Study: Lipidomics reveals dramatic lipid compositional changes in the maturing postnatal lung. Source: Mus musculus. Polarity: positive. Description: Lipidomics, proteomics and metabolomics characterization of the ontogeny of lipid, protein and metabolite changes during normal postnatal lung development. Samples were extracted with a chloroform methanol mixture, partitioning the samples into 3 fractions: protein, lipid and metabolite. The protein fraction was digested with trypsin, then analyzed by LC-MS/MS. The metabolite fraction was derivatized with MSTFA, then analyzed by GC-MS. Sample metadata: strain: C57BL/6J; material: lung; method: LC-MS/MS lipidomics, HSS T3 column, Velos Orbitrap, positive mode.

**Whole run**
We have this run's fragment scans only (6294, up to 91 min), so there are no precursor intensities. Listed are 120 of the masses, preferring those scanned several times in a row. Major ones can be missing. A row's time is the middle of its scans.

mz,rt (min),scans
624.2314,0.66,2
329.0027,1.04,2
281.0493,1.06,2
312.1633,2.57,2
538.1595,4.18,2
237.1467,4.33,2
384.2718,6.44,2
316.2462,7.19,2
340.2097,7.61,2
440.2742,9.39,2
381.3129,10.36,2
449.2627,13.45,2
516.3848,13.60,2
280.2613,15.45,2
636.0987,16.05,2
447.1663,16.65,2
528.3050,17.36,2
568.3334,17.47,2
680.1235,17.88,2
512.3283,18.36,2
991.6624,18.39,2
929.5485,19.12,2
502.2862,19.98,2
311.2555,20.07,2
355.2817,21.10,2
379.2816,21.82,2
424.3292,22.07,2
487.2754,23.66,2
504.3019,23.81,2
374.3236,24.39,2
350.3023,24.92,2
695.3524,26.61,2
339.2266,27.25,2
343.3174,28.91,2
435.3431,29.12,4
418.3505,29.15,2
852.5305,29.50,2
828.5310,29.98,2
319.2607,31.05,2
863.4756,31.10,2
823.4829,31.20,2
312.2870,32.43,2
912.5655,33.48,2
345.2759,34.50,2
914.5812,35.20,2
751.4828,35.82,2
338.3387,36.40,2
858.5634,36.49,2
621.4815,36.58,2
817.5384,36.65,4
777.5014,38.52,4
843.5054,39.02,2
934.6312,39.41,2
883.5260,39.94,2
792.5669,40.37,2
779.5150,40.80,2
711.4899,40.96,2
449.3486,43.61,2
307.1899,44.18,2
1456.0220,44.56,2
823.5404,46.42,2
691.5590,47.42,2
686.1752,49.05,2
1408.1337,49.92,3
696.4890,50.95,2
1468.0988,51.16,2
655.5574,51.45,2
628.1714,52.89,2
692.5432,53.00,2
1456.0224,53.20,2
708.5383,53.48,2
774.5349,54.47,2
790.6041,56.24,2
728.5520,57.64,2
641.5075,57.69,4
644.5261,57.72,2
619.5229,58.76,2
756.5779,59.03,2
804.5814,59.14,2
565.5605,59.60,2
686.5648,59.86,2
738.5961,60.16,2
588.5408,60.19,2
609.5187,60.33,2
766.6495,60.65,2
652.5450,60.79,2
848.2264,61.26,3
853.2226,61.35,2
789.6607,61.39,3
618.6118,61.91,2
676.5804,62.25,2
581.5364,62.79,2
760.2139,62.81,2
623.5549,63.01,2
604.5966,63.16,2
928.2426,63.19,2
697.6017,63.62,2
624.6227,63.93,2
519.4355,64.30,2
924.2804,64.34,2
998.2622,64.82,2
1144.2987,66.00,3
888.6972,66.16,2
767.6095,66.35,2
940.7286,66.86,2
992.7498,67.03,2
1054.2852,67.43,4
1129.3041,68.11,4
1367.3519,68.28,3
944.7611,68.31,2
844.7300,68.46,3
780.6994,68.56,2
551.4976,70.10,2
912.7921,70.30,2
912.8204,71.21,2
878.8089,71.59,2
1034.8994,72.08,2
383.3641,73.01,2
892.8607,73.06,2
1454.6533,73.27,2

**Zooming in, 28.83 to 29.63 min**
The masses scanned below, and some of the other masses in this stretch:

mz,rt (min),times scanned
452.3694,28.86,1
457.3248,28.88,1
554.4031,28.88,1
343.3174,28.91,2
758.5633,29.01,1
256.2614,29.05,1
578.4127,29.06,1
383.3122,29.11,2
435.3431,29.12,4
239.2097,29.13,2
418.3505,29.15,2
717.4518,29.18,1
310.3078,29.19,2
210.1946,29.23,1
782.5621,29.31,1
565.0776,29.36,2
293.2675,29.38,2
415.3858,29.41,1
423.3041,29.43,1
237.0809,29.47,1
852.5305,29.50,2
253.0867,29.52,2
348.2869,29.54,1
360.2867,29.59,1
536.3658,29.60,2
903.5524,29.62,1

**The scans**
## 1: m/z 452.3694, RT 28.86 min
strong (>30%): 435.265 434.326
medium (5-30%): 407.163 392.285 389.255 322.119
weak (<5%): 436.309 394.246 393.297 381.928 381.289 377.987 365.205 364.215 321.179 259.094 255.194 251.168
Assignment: Tentative composition C27H50NO4+. A better scan would help confirm this. Much of the strong signal is not assigned to this ion.

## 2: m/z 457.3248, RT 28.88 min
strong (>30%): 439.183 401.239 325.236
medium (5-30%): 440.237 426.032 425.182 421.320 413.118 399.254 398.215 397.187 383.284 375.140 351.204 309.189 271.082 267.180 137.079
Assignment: Tentative composition C27H46NaO4+. This ion alone may not settle the call.

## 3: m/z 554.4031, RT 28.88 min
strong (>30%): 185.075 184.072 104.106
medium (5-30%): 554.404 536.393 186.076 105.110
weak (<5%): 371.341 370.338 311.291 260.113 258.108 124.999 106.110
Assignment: A weak lead: PC O-20:0, C28H58NO7P, [M+H]+. What was isolated is the M+2 isotope of that ion. Estimated probability 0.59.

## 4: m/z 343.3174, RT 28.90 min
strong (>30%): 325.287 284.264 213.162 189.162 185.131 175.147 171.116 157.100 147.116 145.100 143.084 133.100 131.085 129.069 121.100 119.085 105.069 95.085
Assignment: By mass alone: 143.084 C11H11+, 133.100 C10H13+, 131.085 C10H11+, 129.069 C10H9+, 121.100 C9H13+, 119.085 C9H11+, 105.069 C8H9+, 95.085 C7H11+.

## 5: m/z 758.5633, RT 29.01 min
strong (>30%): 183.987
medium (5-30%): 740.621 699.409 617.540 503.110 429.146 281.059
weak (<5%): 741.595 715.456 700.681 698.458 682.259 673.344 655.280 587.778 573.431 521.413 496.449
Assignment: Tentative composition C42H81NO8P+.

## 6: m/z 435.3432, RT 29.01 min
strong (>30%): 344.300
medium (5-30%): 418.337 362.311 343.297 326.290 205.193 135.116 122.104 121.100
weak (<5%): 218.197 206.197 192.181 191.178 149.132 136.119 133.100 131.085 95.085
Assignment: The ion is C27H47O4+. Much of the strong signal is not assigned to this ion.

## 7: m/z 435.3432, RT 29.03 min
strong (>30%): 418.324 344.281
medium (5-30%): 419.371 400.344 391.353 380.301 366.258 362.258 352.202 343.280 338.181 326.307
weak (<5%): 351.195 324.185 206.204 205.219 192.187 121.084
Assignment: The ion is C27H47O4+. A better scan would help confirm this. Much of the strong signal is not assigned to this ion.

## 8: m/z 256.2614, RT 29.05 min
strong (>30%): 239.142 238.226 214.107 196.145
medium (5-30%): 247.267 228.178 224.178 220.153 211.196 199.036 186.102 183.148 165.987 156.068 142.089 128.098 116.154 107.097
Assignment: Tentative composition C16H34NO+. Much of the strong signal is not assigned to this ion.

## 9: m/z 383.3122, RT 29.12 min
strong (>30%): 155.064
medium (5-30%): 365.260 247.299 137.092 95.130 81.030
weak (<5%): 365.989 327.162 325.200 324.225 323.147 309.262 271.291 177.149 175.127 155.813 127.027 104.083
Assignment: The ion is C23H43O4+. A better scan would help confirm this. Much of the strong signal is not assigned to this ion.

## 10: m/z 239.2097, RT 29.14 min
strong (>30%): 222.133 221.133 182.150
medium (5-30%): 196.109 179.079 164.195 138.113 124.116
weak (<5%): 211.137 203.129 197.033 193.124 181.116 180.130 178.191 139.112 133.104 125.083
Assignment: The ion is C14H27N2O+. A better scan would help confirm this. Much of the strong signal is not assigned to this ion.

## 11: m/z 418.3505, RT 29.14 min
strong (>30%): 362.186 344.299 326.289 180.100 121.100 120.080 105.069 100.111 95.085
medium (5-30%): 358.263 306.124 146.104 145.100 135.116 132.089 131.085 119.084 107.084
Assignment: By mass alone: 145.100 C11H13+, 135.116 C10H15+, 131.085 C10H11+, 121.100 C9H13+, 120.080 C8H10N+, 119.084 C9H11+, 107.084 C8H11+, 105.069 C8H9+, 100.111 C6H14N+, 95.085 C7H11+. Often a marker: 120.080 (phenylalanine immonium); isomers are possible.

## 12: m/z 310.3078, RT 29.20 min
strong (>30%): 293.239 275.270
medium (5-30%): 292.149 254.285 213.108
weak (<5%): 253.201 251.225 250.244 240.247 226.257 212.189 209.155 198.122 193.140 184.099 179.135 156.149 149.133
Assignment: Tentative composition C20H40NO+. Much of the strong signal is not assigned to this ion.

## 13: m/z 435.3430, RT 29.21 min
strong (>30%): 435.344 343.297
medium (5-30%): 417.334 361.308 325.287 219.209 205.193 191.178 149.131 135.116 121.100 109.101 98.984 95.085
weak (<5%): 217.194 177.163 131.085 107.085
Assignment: C27H47O4+; most likely C27H46O4 as [M+H]+. No structure assigned. Estimated probability 0.99.
Peak assignments: 435.344 precursor | 417.334 C27H45O3+ (loss of H2O) | 361.308 C24H41O2+ (loss of C3H6O2) | 343.297 C24H39O+ (loss of C3H8O3) | 325.287 C24H37+ | 219.209 C16H27+ | 217.194 C16H25+ | 205.193 C15H25+ | 191.178 C14H23+ | 177.163 C13H21+ | 149.131 C11H17+ | 135.116 C10H15+ | 131.085 C10H11+ | 121.100 C9H13+ | 109.101 C8H13+ | 107.085 C8H11+ | 95.085 C7H11+

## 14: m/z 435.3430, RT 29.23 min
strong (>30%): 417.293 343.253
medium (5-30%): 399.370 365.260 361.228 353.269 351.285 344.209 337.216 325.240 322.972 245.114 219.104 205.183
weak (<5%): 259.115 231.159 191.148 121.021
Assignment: The ion is C27H47O4+. A better scan would help confirm this. Much of the strong signal is not assigned to this ion.

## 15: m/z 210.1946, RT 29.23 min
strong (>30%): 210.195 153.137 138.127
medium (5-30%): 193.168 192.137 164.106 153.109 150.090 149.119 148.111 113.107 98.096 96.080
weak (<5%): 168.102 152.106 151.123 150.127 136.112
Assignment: C12H24N3+; most likely C12H23N3 as [M+H]+. No structure assigned. Estimated probability 0.85.
Peak assignments: 210.195 precursor | 193.168 C12H21N2+ (loss of NH3) | 153.137 C9H17N2+ (loss of C3H7N) | 149.119 C10H15N+• | 138.127 C9H16N+ (loss of C3H8N2) | 113.107 C6H13N2+ (loss of C6H11N) | 98.096 C6H12N+ (loss of C6H12N2) | 96.080 C6H10N+ (loss of C6H14N2)

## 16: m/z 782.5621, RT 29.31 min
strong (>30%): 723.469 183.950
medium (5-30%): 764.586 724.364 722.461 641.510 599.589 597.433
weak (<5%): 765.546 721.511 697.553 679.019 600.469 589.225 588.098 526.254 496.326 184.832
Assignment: Tentative composition C44H81NO8P+. Much of the strong signal is not assigned to this ion.

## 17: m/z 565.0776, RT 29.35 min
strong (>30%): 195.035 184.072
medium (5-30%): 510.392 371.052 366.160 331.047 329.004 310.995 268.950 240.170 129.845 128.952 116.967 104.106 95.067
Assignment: Tentative formulas, best first: C16H27N2O16P2+, score 0.63. Top candidate: [M+H]+ of C16H26N2O16P2. Assuming C16H27N2O16P2+: assigned ions: 184.072 C5H15NO4P+, 104.106 C5H14NO+.

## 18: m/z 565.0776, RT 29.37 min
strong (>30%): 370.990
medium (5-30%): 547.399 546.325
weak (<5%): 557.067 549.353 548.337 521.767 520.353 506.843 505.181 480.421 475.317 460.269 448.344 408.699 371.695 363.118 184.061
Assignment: Tentatively dTDP-D-glucose, Cc1cn(C2CC(O)C(COP(=O)(O)OP(=O)(O)OC3OC(CO)C(O)C(O)C3O)O2)c(=O)[nH]c1=O or a related isomer (C16H26N2O16P2, [M+H]+). Estimated probability 0.56.
Peak assignments: 370.990 C10H13O11P2+ (loss of C6H14N2O5)

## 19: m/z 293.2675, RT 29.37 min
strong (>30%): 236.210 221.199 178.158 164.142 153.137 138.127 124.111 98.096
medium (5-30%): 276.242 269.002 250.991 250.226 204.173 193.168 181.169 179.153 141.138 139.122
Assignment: C17H33N4+; most likely C17H32N4 as [M+H]+. No structure assigned. Estimated probability 0.95.
Peak assignments: 276.242 C17H30N3+ (loss of NH3) | 250.226 C15H28N3+ (loss of C2H5N) | 236.210 C14H26N3+ (loss of C3H7N) | 221.199 C14H25N2+ (loss of C3H8N2) | 204.173 C14H22N+ (loss of C3H11N3) | 193.168 C12H21N2+ (loss of C5H12N2) | 181.169 C11H21N2+ (loss of C6H12N2) | 179.153 C11H19N2+ (loss of C6H14N2) | 178.158 C12H20N+ (loss of C5H13N3) | 164.142 C11H18N+ (loss of C6H15N3) | 153.137 C9H17N2+ (loss of C8H16N2) | 141.138 C8H17N2+ (loss of C9H16N2) | 139.122 C8H15N2+ (loss of C9H18N2) | 138.127 C9H16N+ (loss of C8H17N3) | 124.111 C8H14N+ (loss of C9H19N3) | 98.096 C6H12N+ (loss of C11H21N3)

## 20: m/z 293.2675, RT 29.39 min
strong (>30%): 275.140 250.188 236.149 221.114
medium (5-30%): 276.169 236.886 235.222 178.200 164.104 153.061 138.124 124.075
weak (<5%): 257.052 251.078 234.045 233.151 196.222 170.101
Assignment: The ion is C17H33N4+. A better scan would help confirm this. Much of the strong signal is not assigned to this ion.

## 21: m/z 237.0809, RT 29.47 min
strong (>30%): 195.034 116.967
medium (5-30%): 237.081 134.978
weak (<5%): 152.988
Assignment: Reads as inorganic or metal-containing ion. Estimated probability 0.93.

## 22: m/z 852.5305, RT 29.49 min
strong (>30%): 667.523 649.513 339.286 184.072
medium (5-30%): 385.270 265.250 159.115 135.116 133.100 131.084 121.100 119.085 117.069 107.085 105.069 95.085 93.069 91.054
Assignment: C46H79NO11P+; most likely C46H78NO11P as [M+H]+. No structure assigned. Estimated probability 0.84.
Peak assignments: 339.286 C21H39O3+ | 265.250 C18H33O+ | 184.072 C5H15NO4P+ | 159.115 C12H15+ | 135.116 C10H15+ | 133.100 C10H13+ | 131.084 C10H11+ | 121.100 C9H13+ | 119.085 C9H11+ | 117.069 C9H9+ | 107.085 C8H11+ | 105.069 C8H9+ | 95.085 C7H11+ | 93.069 C7H9+ | 91.054 C7H7+

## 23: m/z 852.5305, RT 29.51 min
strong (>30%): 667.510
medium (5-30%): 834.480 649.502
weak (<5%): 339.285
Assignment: C46H79NO11P+; most likely C46H78NO11P as [M+H]+. No structure assigned. A better scan would help confirm this. Estimated probability 0.78.
Peak assignments: 667.510 C39H71O8+ (loss of C7H8NO3P)

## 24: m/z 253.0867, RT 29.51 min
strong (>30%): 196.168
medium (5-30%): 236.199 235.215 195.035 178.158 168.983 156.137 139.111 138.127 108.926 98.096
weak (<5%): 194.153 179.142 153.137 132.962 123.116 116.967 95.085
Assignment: By mass alone: 139.111 C9H15O+.

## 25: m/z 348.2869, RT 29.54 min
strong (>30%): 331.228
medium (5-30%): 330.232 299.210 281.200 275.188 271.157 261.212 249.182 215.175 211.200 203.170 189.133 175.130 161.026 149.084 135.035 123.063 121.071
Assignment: Tentative composition C22H38NO2+. Much of the strong signal is not assigned to this ion.

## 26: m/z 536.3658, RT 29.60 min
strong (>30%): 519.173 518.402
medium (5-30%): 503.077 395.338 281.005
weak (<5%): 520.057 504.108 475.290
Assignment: The ion is C27H55NO7P+. A better scan would help confirm this. Much of the strong signal is not assigned to this ion.

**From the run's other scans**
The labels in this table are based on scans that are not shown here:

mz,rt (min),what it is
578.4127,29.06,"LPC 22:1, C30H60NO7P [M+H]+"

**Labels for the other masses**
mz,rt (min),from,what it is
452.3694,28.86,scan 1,tentatively C27H50NO4+ (the spectrum may be mixed)
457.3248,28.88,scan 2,tentatively C27H46NaO4+
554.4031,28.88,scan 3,perhaps an isotope peak of C28H59NO7P+
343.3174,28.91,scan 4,unlabelled
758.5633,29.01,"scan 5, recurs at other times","tentatively C42H81NO8P+ (perhaps background, or a peak's tail)"
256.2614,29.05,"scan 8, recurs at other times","tentatively C16H34NO+ (the spectrum may be mixed) (perhaps background, or a peak's tail)"
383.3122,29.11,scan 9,probably C23H43O4+ (the spectrum may be mixed)
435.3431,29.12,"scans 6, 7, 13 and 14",probably C27H46O4 [M+H]+
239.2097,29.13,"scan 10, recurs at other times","probably C14H27N2O+ (the spectrum may be mixed) (perhaps background, or a peak's tail)"
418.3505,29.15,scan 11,unlabelled
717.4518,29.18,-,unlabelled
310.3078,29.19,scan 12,tentatively C20H40NO+ (the spectrum may be mixed)
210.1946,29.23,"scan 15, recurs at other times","probably C12H23N3 [M+H]+ (perhaps background, or a peak's tail)"
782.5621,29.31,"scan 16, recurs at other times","tentatively C44H81NO8P+ (the spectrum may be mixed) (perhaps background, or a peak's tail)"
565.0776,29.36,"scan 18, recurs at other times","tentatively dTDP-D-glucose or an isomer, C16H26N2O16P2 [M+H]+ (perhaps background, or a peak's tail)"
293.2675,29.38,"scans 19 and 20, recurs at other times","probably C17H32N4 [M+H]+ (perhaps background, or a peak's tail)"
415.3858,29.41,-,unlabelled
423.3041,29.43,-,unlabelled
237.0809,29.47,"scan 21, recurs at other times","probably an inorganic or metal-containing ion (perhaps background, or a peak's tail)"
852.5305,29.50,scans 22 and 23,probably C46H78NO11P [M+H]+
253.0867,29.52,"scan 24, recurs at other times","unlabelled (perhaps background, or a peak's tail)"
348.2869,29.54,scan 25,tentatively C22H38NO2+ (the spectrum may be mixed)
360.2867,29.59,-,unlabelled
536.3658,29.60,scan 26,probably C27H55NO7P+ (the spectrum may be mixed)
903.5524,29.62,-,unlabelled